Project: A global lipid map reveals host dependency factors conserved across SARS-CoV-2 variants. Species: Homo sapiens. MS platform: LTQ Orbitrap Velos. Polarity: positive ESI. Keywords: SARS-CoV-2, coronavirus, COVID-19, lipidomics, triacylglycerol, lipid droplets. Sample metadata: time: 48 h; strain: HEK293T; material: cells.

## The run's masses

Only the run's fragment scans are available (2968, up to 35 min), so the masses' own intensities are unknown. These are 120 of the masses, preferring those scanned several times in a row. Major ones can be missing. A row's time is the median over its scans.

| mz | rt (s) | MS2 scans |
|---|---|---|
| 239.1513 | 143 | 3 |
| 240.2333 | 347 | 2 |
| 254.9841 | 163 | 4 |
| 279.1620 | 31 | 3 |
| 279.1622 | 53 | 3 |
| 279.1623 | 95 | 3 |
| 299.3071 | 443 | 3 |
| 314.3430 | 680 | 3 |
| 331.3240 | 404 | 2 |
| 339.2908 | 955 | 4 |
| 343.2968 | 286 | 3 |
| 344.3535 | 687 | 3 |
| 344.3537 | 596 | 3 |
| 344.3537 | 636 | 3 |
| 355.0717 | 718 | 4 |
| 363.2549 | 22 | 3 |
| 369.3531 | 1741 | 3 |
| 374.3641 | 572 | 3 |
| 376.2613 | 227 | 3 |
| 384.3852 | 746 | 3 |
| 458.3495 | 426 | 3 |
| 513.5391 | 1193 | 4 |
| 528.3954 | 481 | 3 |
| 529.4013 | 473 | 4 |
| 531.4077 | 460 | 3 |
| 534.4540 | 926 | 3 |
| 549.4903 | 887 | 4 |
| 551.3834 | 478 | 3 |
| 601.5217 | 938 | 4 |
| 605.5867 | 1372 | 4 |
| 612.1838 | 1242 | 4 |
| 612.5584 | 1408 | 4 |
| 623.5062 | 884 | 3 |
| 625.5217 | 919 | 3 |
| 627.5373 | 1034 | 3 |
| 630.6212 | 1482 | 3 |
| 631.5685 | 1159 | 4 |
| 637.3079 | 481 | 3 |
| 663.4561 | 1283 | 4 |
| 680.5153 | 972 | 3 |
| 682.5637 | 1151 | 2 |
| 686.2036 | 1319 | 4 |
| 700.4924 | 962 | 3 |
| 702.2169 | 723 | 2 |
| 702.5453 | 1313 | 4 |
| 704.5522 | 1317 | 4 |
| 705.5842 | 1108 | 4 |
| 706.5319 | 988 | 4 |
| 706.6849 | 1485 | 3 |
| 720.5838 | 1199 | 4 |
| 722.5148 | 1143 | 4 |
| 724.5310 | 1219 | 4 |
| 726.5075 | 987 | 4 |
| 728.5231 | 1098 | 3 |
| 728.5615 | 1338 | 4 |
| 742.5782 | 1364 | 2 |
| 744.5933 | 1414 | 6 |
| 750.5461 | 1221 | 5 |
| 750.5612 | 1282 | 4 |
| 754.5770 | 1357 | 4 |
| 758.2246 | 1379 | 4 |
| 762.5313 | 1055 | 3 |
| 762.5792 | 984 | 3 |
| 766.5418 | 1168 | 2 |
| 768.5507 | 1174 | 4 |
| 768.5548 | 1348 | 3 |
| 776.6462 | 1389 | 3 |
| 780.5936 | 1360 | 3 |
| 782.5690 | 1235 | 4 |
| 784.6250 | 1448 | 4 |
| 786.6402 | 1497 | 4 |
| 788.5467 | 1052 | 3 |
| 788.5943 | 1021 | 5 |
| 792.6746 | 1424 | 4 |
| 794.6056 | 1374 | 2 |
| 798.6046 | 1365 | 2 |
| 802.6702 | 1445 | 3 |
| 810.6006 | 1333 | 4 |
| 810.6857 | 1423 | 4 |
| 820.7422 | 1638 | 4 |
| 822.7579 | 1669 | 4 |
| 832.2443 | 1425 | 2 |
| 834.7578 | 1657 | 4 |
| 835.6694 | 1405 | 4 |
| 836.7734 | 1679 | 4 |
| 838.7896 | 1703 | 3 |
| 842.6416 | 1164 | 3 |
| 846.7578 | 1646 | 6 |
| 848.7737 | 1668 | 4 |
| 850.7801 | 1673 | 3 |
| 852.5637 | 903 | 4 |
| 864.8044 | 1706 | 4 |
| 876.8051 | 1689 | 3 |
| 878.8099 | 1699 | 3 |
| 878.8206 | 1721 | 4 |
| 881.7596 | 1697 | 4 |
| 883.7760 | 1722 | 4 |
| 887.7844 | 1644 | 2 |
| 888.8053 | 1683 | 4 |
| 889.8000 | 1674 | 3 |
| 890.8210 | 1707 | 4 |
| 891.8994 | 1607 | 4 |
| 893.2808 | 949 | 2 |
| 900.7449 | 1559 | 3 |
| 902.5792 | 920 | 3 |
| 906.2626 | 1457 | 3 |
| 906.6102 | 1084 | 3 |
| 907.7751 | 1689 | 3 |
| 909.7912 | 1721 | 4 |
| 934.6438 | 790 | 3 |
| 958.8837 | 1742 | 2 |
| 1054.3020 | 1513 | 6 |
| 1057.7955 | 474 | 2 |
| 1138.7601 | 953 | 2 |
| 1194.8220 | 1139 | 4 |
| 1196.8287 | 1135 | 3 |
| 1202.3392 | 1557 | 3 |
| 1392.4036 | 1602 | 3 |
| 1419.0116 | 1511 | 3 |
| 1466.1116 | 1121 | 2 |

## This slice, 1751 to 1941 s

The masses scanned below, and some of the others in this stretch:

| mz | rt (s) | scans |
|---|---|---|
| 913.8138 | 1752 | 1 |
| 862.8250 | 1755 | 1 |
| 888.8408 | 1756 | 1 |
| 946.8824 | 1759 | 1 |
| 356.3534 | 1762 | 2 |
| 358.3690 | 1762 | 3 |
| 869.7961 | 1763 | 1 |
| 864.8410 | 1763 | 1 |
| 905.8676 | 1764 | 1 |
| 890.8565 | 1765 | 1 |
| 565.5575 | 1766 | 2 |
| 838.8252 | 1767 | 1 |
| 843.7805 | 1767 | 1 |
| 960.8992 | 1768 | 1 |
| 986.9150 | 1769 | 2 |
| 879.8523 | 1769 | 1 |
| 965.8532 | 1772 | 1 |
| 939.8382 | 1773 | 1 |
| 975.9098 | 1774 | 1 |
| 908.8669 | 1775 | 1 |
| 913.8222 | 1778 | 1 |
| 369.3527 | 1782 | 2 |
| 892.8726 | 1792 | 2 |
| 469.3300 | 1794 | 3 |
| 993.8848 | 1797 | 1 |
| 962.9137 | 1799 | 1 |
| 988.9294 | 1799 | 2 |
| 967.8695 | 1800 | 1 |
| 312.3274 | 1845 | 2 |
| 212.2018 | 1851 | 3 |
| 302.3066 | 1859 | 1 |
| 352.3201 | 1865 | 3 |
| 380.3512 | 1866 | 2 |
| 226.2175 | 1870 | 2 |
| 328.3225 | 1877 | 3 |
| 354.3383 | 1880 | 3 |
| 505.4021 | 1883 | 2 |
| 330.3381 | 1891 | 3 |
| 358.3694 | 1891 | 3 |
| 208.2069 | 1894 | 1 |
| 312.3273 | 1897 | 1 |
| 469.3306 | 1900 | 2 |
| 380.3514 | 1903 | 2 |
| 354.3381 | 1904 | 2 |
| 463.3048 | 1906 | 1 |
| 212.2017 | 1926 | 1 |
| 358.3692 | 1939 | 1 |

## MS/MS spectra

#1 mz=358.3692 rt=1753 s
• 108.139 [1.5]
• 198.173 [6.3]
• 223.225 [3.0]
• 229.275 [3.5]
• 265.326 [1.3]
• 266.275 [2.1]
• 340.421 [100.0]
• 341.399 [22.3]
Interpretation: The ion is C22H48NO2+. Much of the strong signal is not assigned to this ion.

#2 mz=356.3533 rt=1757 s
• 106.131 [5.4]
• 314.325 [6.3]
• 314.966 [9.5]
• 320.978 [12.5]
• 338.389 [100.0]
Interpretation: The ion is C22H46NO2+. Much of the strong signal is not assigned to this ion.

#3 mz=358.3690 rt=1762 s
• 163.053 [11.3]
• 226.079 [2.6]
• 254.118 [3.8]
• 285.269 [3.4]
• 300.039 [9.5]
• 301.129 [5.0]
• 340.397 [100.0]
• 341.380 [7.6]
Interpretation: Ion formula probably C22H48NO2+. Much of the strong signal is not assigned to this ion.

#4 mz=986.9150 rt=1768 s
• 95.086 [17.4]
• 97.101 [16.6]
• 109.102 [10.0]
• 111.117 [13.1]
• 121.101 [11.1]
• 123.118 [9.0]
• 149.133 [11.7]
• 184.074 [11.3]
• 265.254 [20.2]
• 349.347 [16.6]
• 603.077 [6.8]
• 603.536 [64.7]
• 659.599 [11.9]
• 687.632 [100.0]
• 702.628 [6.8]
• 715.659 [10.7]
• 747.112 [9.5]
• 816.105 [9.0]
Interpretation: Level 3: TG 60:3 | C63H116O6 | [M+NH4]+. Only the total of carbons and double bonds is known.
Assigned peaks: 95.086: C7H11+; 97.101: C7H13+; 109.102: C8H13+; 111.117: C8H15+; 121.101: C9H13+; 123.118: C9H15+; 149.133: C11H17+; 265.254: C18H33O+; 349.347: C24H45O+; 603.536: C39H71O4+; 659.599: C43H79O4+; 687.632: C45H83O4+

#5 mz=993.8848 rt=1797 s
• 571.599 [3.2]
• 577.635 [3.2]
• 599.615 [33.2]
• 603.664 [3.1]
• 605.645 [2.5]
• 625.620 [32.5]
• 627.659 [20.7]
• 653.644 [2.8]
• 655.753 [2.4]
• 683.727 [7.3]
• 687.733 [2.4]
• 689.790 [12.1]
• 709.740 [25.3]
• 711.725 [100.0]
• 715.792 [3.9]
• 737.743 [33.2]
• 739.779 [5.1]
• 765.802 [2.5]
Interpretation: Ion formula probably C63H118NaO6+.
Assigned peaks: 711.725: C46H95O4+; 737.743: C48H97O4+

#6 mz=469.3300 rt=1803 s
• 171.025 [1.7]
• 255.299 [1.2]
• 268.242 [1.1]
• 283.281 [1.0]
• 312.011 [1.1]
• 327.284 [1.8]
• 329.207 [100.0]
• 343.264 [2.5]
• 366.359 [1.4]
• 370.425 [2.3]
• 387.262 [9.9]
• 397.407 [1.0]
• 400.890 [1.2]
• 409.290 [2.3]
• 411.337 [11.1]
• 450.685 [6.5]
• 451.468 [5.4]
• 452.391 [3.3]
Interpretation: Ion formula probably C28H46NaO4+. This scan alone may not settle the call.

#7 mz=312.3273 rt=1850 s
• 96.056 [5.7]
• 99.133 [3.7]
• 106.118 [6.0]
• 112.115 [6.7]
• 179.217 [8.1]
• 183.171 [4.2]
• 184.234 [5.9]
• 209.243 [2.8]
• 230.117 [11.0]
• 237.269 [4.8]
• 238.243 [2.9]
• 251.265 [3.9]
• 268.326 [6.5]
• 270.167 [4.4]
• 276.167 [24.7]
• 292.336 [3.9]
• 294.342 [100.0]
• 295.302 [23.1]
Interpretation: Ion formula probably C20H42NO+. Much of the strong signal is not assigned to this ion.

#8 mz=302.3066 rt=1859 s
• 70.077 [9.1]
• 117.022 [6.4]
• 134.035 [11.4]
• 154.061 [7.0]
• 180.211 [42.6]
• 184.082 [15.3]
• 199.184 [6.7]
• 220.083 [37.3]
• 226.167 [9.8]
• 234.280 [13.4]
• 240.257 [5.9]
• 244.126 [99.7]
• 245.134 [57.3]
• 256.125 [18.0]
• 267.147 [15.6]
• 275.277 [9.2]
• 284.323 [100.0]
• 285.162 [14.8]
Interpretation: The ion is C18H40NO2+. Much of the strong signal is not assigned to this ion.

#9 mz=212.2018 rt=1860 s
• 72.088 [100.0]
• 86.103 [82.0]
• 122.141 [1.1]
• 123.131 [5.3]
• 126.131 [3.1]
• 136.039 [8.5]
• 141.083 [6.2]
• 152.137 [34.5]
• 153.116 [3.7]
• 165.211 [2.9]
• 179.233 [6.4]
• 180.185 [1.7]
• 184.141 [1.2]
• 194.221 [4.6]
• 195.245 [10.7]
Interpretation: Ion formula probably C13H26NO+. This scan alone may not settle the call. Much of the strong signal is not assigned to this ion.

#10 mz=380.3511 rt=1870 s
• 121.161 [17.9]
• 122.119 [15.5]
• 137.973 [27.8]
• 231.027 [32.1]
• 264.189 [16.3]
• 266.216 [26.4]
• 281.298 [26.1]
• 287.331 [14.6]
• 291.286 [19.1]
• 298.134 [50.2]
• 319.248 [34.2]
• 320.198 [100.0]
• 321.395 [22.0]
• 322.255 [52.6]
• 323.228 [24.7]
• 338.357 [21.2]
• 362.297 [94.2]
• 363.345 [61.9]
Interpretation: Ion formula probably C22H47NNaO2+. This ion alone may not settle the call. Much of the strong signal is not assigned to this ion.

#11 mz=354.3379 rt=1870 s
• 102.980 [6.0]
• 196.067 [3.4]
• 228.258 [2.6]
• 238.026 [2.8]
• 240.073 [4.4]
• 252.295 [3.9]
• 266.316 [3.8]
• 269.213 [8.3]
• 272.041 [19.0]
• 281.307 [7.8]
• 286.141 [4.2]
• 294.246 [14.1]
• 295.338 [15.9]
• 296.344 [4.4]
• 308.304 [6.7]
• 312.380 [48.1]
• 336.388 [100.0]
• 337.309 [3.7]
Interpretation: Ion formula probably C22H44NO2+. Much of the strong signal is not assigned to this ion.

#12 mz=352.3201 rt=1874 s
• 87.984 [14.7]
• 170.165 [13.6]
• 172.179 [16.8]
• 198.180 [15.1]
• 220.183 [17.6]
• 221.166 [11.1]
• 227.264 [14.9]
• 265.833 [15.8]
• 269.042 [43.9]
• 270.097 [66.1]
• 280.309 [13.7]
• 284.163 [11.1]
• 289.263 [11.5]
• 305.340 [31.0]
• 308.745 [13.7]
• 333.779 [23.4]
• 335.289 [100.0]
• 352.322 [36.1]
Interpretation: Ion formula probably C20H43NNaO2+. This ion alone may not settle the call. Much of the strong signal is not assigned to this ion.

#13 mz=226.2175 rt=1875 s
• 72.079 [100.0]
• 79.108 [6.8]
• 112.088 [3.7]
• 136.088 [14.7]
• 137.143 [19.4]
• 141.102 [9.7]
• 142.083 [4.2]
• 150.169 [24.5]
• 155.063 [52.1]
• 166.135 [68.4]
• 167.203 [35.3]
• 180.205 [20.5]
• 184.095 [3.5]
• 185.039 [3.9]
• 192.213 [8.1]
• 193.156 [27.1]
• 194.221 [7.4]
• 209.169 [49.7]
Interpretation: Ion formula probably C14H28NO+. This scan alone may not settle the call. Much of the strong signal is not assigned to this ion.

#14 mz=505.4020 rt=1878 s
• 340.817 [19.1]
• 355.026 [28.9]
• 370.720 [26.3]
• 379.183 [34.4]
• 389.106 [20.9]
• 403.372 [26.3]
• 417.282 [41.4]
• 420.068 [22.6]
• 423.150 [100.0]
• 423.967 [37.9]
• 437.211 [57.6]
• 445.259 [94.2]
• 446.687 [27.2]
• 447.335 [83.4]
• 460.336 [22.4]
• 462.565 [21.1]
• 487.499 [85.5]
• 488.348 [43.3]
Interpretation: Ion formula probably C30H53N2O4+. This scan alone may not settle the call. Much of the strong signal is not assigned to this ion.

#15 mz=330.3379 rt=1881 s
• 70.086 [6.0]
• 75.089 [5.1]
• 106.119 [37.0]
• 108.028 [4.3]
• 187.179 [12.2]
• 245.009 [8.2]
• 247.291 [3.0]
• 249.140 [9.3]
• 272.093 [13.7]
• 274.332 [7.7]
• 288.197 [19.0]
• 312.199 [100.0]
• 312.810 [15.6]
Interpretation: Ion formula probably C20H44NO2+. Much of the strong signal is not assigned to this ion.

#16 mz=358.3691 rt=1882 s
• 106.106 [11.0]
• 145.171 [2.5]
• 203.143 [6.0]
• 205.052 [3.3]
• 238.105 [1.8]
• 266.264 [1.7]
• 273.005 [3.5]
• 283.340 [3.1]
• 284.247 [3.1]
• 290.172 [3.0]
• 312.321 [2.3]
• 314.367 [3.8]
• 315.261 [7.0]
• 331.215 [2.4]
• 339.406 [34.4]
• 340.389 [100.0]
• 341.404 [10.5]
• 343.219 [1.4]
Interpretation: The ion is C22H48NO2+. This scan alone may not settle the call.

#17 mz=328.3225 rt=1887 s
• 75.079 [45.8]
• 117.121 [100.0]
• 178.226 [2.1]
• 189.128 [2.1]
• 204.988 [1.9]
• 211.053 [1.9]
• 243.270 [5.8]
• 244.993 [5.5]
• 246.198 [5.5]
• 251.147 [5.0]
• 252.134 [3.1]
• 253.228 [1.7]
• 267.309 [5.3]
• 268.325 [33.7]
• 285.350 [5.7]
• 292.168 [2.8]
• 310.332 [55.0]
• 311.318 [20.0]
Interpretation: Ion formula probably C20H42NO2+. Much of the strong signal is not assigned to this ion.

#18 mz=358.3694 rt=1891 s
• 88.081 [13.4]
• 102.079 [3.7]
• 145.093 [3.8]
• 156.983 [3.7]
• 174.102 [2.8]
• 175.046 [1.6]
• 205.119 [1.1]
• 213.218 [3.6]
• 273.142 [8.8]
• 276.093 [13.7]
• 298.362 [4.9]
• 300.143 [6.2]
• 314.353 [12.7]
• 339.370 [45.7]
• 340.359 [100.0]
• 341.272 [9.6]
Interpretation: The ion is C22H48NO2+. Confidence 0.95.
Assigned peaks: 340.359: C22H46NO+

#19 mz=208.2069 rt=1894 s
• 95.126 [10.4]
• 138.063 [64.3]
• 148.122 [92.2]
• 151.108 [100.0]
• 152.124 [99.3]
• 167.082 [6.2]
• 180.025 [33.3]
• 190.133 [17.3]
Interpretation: Ion formula probably C14H26N+. Much of the strong signal is not assigned to this ion.

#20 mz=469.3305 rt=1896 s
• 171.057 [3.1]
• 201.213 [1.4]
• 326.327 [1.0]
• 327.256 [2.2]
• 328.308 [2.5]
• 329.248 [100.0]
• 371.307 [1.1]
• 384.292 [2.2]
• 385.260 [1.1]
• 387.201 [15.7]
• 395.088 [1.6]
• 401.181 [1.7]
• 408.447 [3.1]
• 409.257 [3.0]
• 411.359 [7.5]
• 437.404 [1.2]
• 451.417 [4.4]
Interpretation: Likely formula C28H46O4 ([M+Na]+, ion C28H46NaO4+). Confidence 0.71. Likely class: Benzene and substituted derivatives. This scan alone may not settle the call.
Assigned peaks: 329.248: C22H33O2+

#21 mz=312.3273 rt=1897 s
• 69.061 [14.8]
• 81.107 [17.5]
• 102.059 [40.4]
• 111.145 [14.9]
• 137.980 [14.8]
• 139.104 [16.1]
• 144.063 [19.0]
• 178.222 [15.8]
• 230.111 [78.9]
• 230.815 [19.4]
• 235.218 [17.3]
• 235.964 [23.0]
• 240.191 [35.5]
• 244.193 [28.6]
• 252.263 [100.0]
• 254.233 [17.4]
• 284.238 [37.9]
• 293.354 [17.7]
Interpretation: Ion formula probably C20H42NO+. This scan alone may not settle the call. Much of the strong signal is not assigned to this ion.

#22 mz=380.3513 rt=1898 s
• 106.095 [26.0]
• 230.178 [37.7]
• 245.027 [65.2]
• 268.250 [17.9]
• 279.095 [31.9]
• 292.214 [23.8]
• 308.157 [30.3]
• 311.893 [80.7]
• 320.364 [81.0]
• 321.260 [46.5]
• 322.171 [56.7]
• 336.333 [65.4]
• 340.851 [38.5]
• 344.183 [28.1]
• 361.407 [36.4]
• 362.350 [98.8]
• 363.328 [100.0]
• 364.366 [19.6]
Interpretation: Ion formula probably C22H47NNaO2+. This ion alone may not settle the call.

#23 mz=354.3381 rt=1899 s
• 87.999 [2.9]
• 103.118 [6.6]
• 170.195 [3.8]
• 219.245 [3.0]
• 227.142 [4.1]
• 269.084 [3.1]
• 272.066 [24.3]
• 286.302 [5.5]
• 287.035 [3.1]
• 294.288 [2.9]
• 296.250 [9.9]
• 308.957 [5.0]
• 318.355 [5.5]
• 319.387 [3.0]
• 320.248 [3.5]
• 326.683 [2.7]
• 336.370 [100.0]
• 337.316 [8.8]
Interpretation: Ion formula probably C22H44NO2+. Much of the strong signal is not assigned to this ion.

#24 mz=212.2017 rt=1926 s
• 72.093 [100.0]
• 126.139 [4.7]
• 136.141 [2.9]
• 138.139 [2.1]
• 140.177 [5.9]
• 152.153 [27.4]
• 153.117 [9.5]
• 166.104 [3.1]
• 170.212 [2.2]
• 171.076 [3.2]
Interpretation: The ion is C13H26NO+. Confidence 0.97.

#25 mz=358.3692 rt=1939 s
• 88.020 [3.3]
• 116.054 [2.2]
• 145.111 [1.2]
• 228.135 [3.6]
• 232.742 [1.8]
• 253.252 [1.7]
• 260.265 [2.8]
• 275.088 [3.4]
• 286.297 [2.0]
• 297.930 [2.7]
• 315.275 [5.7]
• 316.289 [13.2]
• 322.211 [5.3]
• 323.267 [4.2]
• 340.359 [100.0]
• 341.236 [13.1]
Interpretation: The ion is C22H48NO2+. Confidence 0.98.
Assigned peaks: 340.359: C22H46NO+

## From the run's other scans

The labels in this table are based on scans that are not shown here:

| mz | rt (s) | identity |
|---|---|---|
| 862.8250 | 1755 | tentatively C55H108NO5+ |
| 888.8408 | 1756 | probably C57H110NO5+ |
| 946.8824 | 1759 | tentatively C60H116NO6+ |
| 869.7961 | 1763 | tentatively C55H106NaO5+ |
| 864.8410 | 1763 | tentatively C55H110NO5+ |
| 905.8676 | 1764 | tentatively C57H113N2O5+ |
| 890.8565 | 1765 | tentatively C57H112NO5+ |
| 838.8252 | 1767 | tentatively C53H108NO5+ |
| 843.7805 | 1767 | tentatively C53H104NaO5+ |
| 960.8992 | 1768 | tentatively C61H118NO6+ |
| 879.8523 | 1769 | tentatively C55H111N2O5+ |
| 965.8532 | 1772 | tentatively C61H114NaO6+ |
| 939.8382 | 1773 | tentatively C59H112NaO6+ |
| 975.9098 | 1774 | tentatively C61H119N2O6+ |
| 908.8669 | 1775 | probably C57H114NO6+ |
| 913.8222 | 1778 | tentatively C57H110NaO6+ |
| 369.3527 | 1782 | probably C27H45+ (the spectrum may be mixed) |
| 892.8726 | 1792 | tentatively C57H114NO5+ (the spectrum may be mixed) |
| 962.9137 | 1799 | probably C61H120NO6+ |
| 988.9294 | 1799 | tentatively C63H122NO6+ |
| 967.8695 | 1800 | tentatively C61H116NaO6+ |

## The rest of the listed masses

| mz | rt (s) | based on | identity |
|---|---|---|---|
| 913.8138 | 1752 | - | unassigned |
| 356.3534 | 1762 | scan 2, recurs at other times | probably C22H46NO2+ (the spectrum may be mixed) (perhaps background, or a peak's tail) |
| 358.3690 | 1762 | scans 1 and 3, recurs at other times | probably C22H48NO2+ (the spectrum may be mixed) (perhaps background, or a peak's tail) |
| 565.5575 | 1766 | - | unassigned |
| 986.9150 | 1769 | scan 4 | TG 60:3, C63H116O6 [M+NH4]+ |
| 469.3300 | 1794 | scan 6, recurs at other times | tentatively C28H46NaO4+ (perhaps background, or a peak's tail) |
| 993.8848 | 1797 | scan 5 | tentatively C63H118NaO6+ |
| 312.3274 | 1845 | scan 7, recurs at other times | tentatively C20H42NO+ (the spectrum may be mixed) (perhaps background, or a peak's tail) |
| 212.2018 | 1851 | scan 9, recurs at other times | tentatively C13H26NO+ (the spectrum may be mixed) (perhaps background, or a peak's tail) |
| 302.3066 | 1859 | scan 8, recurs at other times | probably C18H40NO2+ (the spectrum may be mixed) (perhaps background, or a peak's tail) |
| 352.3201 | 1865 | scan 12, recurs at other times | tentatively C20H43NNaO2+ (the spectrum may be mixed) (perhaps background, or a peak's tail) |
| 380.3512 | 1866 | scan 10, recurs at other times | tentatively C22H47NNaO2+ (the spectrum may be mixed) (perhaps background, or a peak's tail) |
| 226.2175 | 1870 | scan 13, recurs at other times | tentatively C14H28NO+ (the spectrum may be mixed) (perhaps background, or a peak's tail) |
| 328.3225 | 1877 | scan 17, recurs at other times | tentatively C20H42NO2+ (the spectrum may be mixed) (perhaps background, or a peak's tail) |
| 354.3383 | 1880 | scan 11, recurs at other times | tentatively C22H44NO2+ (the spectrum may be mixed) (perhaps background, or a peak's tail) |
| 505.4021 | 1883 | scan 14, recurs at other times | tentatively C30H53N2O4+ (the spectrum may be mixed) (perhaps background, or a peak's tail) |
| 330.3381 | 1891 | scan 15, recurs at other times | tentatively C20H44NO2+ (the spectrum may be mixed) (perhaps background, or a peak's tail) |
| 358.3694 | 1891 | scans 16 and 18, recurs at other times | probably C22H48NO2+ (perhaps background, or a peak's tail) |
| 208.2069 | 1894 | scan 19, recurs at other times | tentatively C14H26N+ (the spectrum may be mixed) (perhaps background, or a peak's tail) |
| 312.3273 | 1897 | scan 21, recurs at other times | tentatively C20H42NO+ (the spectrum may be mixed) (perhaps background, or a peak's tail) |
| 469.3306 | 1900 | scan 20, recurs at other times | probably C28H46O4 [M+Na]+ (perhaps background, or a peak's tail) |
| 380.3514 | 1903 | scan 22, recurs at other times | tentatively C22H47NNaO2+ (perhaps background, or a peak's tail) |
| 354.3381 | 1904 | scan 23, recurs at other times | tentatively C22H44NO2+ (the spectrum may be mixed) (perhaps background, or a peak's tail) |
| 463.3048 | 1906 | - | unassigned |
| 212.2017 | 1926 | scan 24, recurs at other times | C13H26NO+ (perhaps background, or a peak's tail) |
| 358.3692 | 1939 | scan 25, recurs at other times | C22H48NO2+ (perhaps background, or a peak's tail) |